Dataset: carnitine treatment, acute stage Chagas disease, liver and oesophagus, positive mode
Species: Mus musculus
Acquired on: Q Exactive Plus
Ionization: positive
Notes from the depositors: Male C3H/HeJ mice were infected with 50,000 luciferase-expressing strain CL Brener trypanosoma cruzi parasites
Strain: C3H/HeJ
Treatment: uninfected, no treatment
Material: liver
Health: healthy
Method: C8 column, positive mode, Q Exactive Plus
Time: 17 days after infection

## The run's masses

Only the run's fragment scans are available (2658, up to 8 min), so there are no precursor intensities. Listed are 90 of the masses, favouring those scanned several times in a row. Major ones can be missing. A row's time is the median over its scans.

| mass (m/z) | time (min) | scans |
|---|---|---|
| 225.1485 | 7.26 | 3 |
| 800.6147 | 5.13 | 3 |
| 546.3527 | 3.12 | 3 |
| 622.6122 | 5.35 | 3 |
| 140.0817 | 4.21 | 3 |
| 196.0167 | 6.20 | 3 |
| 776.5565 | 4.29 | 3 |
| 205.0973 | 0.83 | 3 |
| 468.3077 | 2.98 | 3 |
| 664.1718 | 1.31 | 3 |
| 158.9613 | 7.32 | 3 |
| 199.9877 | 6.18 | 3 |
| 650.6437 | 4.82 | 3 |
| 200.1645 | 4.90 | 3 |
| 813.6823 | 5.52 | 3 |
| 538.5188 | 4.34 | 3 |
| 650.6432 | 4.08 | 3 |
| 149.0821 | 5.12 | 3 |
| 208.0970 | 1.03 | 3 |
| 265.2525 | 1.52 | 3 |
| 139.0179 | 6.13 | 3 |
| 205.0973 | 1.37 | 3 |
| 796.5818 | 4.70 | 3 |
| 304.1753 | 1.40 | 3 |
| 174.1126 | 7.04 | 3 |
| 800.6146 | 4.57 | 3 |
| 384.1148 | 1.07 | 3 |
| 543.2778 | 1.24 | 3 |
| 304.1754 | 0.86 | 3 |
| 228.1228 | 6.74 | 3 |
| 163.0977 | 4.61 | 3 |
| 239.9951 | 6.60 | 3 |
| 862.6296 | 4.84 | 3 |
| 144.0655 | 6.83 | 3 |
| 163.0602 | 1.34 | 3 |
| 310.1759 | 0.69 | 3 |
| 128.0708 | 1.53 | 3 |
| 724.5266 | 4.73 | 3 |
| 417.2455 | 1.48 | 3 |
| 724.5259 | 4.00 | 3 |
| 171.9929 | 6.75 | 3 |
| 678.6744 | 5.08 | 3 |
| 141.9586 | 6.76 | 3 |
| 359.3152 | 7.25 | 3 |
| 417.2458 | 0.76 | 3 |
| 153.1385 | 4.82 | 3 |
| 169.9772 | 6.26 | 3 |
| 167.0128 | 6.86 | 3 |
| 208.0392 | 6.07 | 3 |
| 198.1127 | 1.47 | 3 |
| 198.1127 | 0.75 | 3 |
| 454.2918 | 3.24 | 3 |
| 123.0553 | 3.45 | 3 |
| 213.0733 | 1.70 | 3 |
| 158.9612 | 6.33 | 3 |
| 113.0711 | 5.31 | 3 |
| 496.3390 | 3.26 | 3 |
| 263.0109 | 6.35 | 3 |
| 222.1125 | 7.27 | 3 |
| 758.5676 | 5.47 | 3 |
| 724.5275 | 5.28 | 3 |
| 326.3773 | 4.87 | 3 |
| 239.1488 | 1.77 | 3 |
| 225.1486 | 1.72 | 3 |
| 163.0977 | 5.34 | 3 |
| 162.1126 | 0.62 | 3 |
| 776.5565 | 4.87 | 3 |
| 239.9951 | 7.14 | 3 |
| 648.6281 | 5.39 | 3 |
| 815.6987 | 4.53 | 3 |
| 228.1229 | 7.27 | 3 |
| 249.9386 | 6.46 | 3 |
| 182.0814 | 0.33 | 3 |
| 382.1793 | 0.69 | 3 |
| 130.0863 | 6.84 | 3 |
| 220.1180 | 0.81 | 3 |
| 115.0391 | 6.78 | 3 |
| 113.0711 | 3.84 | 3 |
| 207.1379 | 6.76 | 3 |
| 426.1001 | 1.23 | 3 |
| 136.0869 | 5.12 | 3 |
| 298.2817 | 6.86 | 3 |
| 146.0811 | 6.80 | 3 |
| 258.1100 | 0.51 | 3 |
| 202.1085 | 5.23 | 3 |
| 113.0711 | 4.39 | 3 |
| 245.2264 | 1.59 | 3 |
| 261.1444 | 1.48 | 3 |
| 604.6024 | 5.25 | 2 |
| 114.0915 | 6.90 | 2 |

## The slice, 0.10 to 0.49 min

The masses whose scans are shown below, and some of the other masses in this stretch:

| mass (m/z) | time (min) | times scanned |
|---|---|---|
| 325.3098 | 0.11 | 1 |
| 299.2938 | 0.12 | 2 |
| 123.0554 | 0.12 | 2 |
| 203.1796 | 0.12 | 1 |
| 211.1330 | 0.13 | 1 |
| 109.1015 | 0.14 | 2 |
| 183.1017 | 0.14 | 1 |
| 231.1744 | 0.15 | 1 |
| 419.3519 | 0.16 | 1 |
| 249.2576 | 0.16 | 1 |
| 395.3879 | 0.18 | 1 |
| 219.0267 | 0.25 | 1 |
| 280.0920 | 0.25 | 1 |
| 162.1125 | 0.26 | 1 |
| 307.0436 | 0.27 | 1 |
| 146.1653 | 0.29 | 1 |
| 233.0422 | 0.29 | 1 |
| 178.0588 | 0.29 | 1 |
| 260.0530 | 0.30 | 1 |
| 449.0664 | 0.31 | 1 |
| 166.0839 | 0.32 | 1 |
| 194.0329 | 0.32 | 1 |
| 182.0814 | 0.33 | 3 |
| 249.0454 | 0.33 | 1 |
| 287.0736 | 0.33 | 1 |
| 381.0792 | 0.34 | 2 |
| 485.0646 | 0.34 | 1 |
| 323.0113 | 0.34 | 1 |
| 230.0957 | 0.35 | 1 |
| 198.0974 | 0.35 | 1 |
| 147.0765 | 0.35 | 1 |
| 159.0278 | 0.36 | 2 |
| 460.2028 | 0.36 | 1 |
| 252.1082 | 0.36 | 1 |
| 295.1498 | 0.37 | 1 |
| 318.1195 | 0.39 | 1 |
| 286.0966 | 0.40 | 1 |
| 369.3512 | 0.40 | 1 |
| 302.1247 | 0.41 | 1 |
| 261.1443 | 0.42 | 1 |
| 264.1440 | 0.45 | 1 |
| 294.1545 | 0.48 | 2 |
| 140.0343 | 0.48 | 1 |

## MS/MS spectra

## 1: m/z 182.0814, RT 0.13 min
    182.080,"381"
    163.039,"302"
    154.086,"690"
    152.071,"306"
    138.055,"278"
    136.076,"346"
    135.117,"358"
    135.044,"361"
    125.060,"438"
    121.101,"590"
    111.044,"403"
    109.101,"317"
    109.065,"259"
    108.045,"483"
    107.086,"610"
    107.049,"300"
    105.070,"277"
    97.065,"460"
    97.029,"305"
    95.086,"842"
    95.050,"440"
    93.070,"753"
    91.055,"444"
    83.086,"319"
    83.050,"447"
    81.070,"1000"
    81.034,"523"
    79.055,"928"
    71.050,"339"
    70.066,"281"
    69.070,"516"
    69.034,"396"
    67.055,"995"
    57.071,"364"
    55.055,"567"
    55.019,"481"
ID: Tentative composition C9H12NO3+.
Peak assignments: 182.080: precursor; 154.086: C8H12NO2+ (loss of CO); 152.071: C8H10NO2+ (loss of CH2O); 138.055: C7H8NO2+ (loss of C2H4O); 136.076: C8H10NO+ (loss of CH2O2); 135.044: C8H7O2+ (loss of CH5NO); 125.060: C7H9O2+ (loss of C2H3NO); 111.044: C6H7O2+ (loss of C3H5NO); 109.065: C7H9O+ (loss of C2H3NO2); 108.045: C6H6NO+ (loss of C3H6O2); 107.086: C8H11+ (loss of CHNO3); 107.049: C7H7O+ (loss of C2H5NO2); 105.070: C8H9+ (loss of CH3NO3); 97.065: C6H9O+ (loss of C3H3NO2); 97.029: C5H5O2+ (loss of C4H7NO); 95.086: C7H11+ (loss of C2HNO3); 95.050: C6H7O+ (loss of C3H5NO2); 93.070: C7H9+ (loss of C2H3NO3); 91.055: C7H7+ (loss of C2H5NO3); 83.086: C6H11+ (loss of C3HNO3); 83.050: C5H7O+ (loss of C4H5NO2); 81.070: C6H9+ (loss of C3H3NO3); 81.034: C5H5O+ (loss of C4H7NO2); 79.055: C6H7+ (loss of C3H5NO3); 71.050: C4H7O+ (loss of C5H5NO2); 70.066: C4H8N+ (loss of C5H4O3); 69.070: C5H9+ (loss of C4H3NO3); 69.034: C4H5O+ (loss of C5H7NO2); 67.055: C5H7+ (loss of C4H5NO3); 57.071: C4H9+ (loss of C5H3NO3); 55.055: C4H7+ (loss of C5H5NO3); 55.019: C3H3O+ (loss of C6H9NO2)

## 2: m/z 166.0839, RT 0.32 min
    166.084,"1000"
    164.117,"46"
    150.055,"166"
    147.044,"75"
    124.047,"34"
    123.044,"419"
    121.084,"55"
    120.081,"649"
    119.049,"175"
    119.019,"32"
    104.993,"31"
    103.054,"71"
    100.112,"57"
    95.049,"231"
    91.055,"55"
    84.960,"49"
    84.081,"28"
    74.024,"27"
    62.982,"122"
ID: Ion formula C7H13NNaO2+; adduct and structure open. Another ion of the same compound would help confirm this.

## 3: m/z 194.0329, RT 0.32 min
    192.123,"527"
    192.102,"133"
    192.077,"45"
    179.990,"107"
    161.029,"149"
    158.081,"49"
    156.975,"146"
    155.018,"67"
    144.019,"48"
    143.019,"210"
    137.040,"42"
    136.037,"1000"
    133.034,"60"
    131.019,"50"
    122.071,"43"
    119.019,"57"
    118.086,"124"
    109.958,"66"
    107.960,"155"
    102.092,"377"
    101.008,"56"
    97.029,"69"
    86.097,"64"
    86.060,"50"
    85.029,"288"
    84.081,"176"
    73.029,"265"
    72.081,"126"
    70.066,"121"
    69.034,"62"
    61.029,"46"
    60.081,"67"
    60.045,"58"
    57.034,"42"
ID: Small ions: 86.060 C4H8NO+, 85.029 C4H5O2+, 73.029 C3H5O2+, 60.045 C2H6NO+. No formula scored well. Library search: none.

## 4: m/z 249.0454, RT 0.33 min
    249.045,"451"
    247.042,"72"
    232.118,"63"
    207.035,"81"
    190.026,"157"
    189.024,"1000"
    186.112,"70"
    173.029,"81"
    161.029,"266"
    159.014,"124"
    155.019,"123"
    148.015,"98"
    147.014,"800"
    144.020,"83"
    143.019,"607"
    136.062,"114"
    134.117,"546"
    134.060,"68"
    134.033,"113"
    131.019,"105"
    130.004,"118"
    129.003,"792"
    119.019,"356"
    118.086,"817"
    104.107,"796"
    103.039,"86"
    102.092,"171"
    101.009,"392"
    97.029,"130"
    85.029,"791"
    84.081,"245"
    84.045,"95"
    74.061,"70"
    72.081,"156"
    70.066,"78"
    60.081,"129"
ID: Precursor loses C2H4O2 to 189.024. No formula scored well. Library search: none.

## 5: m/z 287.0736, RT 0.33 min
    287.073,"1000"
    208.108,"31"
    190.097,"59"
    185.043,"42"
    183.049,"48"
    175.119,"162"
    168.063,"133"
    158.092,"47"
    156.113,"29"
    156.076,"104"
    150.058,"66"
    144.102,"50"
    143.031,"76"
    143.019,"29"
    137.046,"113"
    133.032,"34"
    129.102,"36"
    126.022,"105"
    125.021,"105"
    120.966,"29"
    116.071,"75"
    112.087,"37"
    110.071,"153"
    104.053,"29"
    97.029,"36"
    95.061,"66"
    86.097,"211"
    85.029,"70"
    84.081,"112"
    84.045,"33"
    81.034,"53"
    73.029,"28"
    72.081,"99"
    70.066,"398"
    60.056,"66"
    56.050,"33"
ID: Precursor loses C6H10O5 to 125.021. Small ions: 156.076 C6H10N3O2+, 116.071 C5H10NO2+, 112.087 C5H10N3+, 110.071 C5H8N3+, 97.029 C5H5O2+, 95.061 C5H7N2+, 86.097 C5H12N+, 85.029 C4H5O2+, 84.081 C5H10N+, 84.045 C4H6NO+, 81.034 C5H5O+, 73.029 C3H5O2+, 72.081 C4H10N+, 70.066 C4H8N+, 56.050 C3H6N+. No formula scored well. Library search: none.

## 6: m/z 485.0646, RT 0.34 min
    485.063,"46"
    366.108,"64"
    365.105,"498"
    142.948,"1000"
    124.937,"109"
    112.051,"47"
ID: Candidate ion formulas, none certain: C17H22N2NaO9S2+, score 0.16. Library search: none.

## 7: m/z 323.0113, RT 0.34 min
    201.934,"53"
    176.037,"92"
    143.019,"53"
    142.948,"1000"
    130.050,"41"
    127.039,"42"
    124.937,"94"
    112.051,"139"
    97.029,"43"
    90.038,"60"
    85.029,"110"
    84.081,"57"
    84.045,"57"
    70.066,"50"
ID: Precursor loses C6H12O6 to 142.948. Small ions: 112.051 C4H6N3O+, 85.029 C4H5O2+, 84.081 C5H10N+, 84.045 C4H6NO+. No formula scored well. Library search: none.

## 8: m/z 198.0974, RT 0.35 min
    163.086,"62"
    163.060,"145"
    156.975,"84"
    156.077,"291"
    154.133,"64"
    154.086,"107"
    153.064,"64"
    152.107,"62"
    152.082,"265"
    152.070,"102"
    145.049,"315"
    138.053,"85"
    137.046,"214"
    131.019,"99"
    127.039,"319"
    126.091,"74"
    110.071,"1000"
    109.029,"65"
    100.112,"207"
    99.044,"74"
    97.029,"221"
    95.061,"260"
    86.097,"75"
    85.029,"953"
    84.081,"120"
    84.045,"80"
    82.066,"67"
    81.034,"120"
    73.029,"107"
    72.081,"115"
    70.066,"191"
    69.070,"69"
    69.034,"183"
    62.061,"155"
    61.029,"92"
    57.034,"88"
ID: Tentative composition C6H16NO6+.
Peak assignments: 163.060: C6H11O5+ (loss of H2O + NH3); 145.049: C6H9O4+ (loss of 2 H2O + NH3); 127.039: C6H7O3+; 109.029: C6H5O2+; 99.044: C5H7O2+; 97.029: C5H5O2+; 85.029: C4H5O2+; 81.034: C5H5O+; 73.029: C3H5O2+; 69.070: C5H9+; 69.034: C4H5O+; 61.029: C2H5O2+ (loss of C4H11NO4); 57.034: C3H5O+

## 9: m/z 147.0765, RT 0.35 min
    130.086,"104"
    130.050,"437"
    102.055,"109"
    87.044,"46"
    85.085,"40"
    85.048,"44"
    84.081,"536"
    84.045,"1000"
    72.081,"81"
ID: [M+H]+ of C5H10N2O3, probably Glutamine, NC(=O)CCC(N)C(=O)O. Class: Carboxylic acids and derivatives.
Structure candidates for C5H10N2O3 [M+H]+, most likely first: Glutamine, NC(=O)CCC(N)C(=O)O: 89%; none of these: 11%
Peak assignments: 130.050: C5H8NO3+ (loss of NH3); 102.055: C4H8NO2+ (loss of CH3NO); 87.044: C4H7O2+ (loss of CH4N2O); 84.045: C4H6NO+ (loss of CH5NO2); 72.081: C4H10N+ (loss of CHNO3)

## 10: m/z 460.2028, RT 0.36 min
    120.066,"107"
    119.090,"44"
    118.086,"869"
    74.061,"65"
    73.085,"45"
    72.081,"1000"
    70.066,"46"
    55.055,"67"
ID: Small ions: 120.066 C4H10NO3+, 118.086 C5H12NO2+, 74.061 C3H8NO+, 72.081 C4H10N+, 55.055 C4H7+. Candidate ion formulas, none certain: C17H34NO13+, score 0.73. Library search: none.

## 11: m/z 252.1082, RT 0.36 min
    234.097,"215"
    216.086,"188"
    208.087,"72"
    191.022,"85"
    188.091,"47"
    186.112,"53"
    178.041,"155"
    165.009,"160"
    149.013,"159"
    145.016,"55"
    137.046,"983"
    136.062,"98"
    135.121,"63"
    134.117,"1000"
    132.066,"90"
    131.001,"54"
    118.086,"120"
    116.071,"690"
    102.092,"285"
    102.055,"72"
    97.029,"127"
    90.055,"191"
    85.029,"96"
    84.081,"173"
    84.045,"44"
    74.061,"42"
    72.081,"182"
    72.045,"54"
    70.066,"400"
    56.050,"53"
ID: Tentative composition C10H14N5O3+. This scan alone may not settle the call.
Structure candidates for C10H13N5O3 [M+H]+, most likely first: Deoxyadenosine, Nc1ncnc2c1ncn2C1CC(O)C(CO)O1: 38%; 5'-deoxyadenosine, CC1OC(n2cnc3c(N)ncnc32)C(O)C1O: 3%; none of these: 59%
Peak assignments: 137.046: C5H5N4O+ (loss of C5H9NO2); 136.062: C5H6N5+ (loss of C5H8O3); 132.066: C5H10NO3+ (loss of C5H4N4); 116.071: C5H10NO2+ (loss of C5H4N4O); 102.055: C4H8NO2+ (loss of C6H6N4O); 97.029: C5H5O2+ (loss of C5H9N5O); 90.055: C3H8NO2+ (loss of C7H6N4O); 85.029: C4H5O2+ (loss of C6H9N5O); 84.081: C5H10N+ (loss of C5H4N4O3); 84.045: C4H6NO+ (loss of C6H8N4O2); 74.061: C3H8NO+ (loss of C7H6N4O2); 72.081: C4H10N+ (loss of C6H4N4O3); 72.045: C3H6NO+ (loss of C7H8N4O2); 70.066: C4H8N+ (loss of C6H6N4O3); 56.050: C3H6N+ (loss of C7H8N4O3)

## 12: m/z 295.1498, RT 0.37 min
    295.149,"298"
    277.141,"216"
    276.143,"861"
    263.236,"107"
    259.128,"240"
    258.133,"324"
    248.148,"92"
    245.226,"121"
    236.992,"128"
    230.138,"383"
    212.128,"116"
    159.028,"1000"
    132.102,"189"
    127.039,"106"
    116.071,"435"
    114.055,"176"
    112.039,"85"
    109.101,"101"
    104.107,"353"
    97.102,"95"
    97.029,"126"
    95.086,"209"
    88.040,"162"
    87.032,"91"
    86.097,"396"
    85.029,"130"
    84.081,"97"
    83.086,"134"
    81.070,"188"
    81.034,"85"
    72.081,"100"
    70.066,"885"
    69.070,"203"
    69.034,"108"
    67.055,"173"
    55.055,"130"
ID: Ion C11H23N2O7+, likely [M+H]+ of C11H22N2O7; structure open.
Structure candidates for C11H22N2O7 [M+H]+, most likely first: NCCCC(NCC(=O)C(O)C(O)C(O)CO)C(=O)O: 7%; NC(CCCNCC(=O)C(O)C(O)C(O)CO)C(=O)O (in silico): 6%; NC(CCCNCC1(O)OC(CO)C(O)C1O)C(=O)O (in silico): 5%; none of these: 82%
Peak assignments: 295.149: precursor; 277.141: C11H21N2O6+ (loss of H2O); 259.128: C11H19N2O5+ (loss of 2 H2O); 132.102: C6H14NO2+ (loss of C5H9NO5); 127.039: C6H7O3+; 116.071: C5H10NO2+ (loss of C6H13NO5); 114.055: C5H8NO2+ (loss of C6H15NO5); 112.039: C5H6NO2+; 109.101: C8H13+ (loss of C3H10N2O7); 104.107: C5H14NO+ (loss of C6H9NO6); 97.102: C7H13+ (loss of C4H10N2O7); 97.029: C5H5O2+; 95.086: C7H11+; 88.040: C3H6NO2+; 86.097: C5H12N+; 85.029: C4H5O2+; 84.081: C5H10N+; 83.086: C6H11+; 81.070: C6H9+; 81.034: C5H5O+; 72.081: C4H10N+; 70.066: C4H8N+; 69.070: C5H9+; 69.034: C4H5O+; 67.055: C5H7+; 55.055: C4H7+

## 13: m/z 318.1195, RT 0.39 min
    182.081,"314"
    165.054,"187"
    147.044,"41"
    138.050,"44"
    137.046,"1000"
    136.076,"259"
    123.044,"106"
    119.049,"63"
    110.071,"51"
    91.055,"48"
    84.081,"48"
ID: Small ions: 110.071 C5H8N3+. Candidate ion formulas, none certain: C14H16N5O4+, score 0.38. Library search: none.

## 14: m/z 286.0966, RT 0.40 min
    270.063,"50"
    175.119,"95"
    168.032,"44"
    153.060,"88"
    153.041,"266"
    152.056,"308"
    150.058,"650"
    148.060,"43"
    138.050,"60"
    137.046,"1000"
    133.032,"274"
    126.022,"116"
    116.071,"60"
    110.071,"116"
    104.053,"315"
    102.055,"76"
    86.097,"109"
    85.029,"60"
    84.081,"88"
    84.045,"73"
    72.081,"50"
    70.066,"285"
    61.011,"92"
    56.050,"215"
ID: Candidate ion formulas, none certain: C10H16N5O3S+, score 0.54. Top candidate: [M+H]+ of C10H15N5O3S. Under C10H16N5O3S+: peaks explained: 153.041 C5H5N4O2+, 152.056 C5H6N5O+, 150.058 C5H12NO2S+, 137.046 C5H5N4O+, 133.032 C5H9O2S+, 126.022 C2H8NO3S+, 116.071 C5H10NO2+, 110.071 C5H8N3+, 104.053 C4H10NS+, 102.055 C4H8NO2+, 86.097 C5H12N+, 85.029 C4H5O2+, 84.081 C5H10N+, 84.045 C4H6NO+, 72.081 C4H10N+, 70.066 C4H8N+, 61.011 C2H5S+, 56.050 C3H6N+. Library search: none.

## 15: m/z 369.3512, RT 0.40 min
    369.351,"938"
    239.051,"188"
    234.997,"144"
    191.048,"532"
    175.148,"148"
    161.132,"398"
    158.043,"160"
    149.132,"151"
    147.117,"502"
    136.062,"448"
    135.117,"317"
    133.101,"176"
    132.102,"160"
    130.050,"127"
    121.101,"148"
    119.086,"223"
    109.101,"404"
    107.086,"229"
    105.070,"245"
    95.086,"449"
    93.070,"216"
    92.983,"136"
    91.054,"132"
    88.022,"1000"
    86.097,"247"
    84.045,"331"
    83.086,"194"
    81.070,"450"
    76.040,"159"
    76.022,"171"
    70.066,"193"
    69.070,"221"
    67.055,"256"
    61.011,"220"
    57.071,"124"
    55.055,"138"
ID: Small ions: 161.132 C12H17+, 149.132 C11H17+, 147.117 C11H15+, 135.117 C10H15+, 133.101 C10H13+, 130.050 C5H8NO3+, 121.101 C9H13+, 119.086 C9H11+, 109.101 C8H13+, 107.086 C8H11+, 105.070 C8H9+, 95.086 C7H11+, 93.070 C7H9+, 91.054 C7H7+, 86.097 C5H12N+, 84.045 C4H6NO+, 83.086 C6H11+, 81.070 C6H9+, 76.040 C2H6NO2+, 70.066 C4H8N+, 69.070 C5H9+, 67.055 C5H7+, 57.071 C4H9+, 55.055 C4H7+. No formula scored well. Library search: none.

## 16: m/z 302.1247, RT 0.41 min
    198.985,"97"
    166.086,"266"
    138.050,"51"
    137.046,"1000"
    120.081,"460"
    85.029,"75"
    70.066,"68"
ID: Small ions: 120.081 C8H10N+, 85.029 C4H5O2+, 70.066 C4H8N+. Candidate ion formulas, none certain: C14H24NO2S2+, score 0.14. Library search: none.

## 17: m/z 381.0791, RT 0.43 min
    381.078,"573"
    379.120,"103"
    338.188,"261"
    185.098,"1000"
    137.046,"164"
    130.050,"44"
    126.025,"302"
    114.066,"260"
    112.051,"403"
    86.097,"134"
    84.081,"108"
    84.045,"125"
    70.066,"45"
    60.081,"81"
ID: Small ions: 114.066 C4H8N3O+, 112.051 C4H6N3O+, 86.097 C5H12N+, 84.081 C5H10N+, 84.045 C4H6NO+, 60.081 C3H10N+. No formula scored well. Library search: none.

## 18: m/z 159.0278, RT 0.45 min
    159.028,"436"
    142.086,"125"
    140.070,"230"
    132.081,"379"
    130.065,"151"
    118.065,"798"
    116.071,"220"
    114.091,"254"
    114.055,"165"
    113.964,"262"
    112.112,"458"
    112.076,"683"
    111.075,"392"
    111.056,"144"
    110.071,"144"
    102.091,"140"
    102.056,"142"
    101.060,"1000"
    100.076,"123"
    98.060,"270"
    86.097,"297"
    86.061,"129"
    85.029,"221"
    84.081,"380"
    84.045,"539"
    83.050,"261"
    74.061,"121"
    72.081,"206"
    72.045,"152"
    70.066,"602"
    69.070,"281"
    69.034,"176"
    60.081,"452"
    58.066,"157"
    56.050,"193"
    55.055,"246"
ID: Precursor loses C2H2O3 to 85.029. Small ions: 85.029 C4H5O2+, 83.050 C5H7O+, 69.034 C4H5O+, 55.055 C4H7+. No formula scored well. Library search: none.

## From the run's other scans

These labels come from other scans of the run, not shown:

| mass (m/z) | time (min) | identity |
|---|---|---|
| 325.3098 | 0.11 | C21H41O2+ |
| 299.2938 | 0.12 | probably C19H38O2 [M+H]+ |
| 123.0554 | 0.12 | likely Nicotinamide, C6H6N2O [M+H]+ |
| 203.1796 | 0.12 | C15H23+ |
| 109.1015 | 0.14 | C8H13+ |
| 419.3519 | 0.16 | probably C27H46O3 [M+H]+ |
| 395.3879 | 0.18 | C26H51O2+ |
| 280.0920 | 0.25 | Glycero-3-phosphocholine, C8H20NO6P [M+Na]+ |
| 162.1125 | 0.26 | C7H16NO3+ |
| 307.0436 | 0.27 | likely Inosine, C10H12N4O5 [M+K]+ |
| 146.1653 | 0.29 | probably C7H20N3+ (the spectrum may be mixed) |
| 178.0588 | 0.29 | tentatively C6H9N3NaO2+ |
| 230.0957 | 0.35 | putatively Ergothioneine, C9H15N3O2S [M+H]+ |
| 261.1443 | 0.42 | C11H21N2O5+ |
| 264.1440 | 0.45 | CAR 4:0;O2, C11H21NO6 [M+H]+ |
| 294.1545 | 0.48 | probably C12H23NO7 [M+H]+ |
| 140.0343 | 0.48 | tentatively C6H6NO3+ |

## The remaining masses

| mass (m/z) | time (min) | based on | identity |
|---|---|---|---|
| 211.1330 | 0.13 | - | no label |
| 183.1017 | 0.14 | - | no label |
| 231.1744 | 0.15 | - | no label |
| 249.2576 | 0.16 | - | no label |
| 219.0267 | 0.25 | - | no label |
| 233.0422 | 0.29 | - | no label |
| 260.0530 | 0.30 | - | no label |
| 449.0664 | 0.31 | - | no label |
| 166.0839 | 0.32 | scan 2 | probably C7H13NNaO2+ |
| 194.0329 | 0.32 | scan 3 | no label |
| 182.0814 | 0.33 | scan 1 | tentatively C9H12NO3+ |
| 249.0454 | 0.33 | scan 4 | no label |
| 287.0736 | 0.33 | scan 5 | no label |
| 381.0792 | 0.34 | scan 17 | no label |
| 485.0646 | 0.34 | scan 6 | no label |
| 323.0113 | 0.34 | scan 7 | no label |
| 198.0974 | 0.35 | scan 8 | tentatively C6H16NO6+ |
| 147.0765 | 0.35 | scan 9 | likely Glutamine, C5H10N2O3 [M+H]+ |
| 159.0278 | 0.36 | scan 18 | no label |
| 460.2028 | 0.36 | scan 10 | no label |
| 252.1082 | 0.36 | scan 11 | tentatively C10H14N5O3+ |
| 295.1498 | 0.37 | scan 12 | probably C11H22N2O7 [M+H]+ |
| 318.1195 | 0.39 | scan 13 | no label |
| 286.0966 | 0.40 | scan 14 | no label |
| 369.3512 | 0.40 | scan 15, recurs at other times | no label (perhaps background, or a peak's tail) |
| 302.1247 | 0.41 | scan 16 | no label |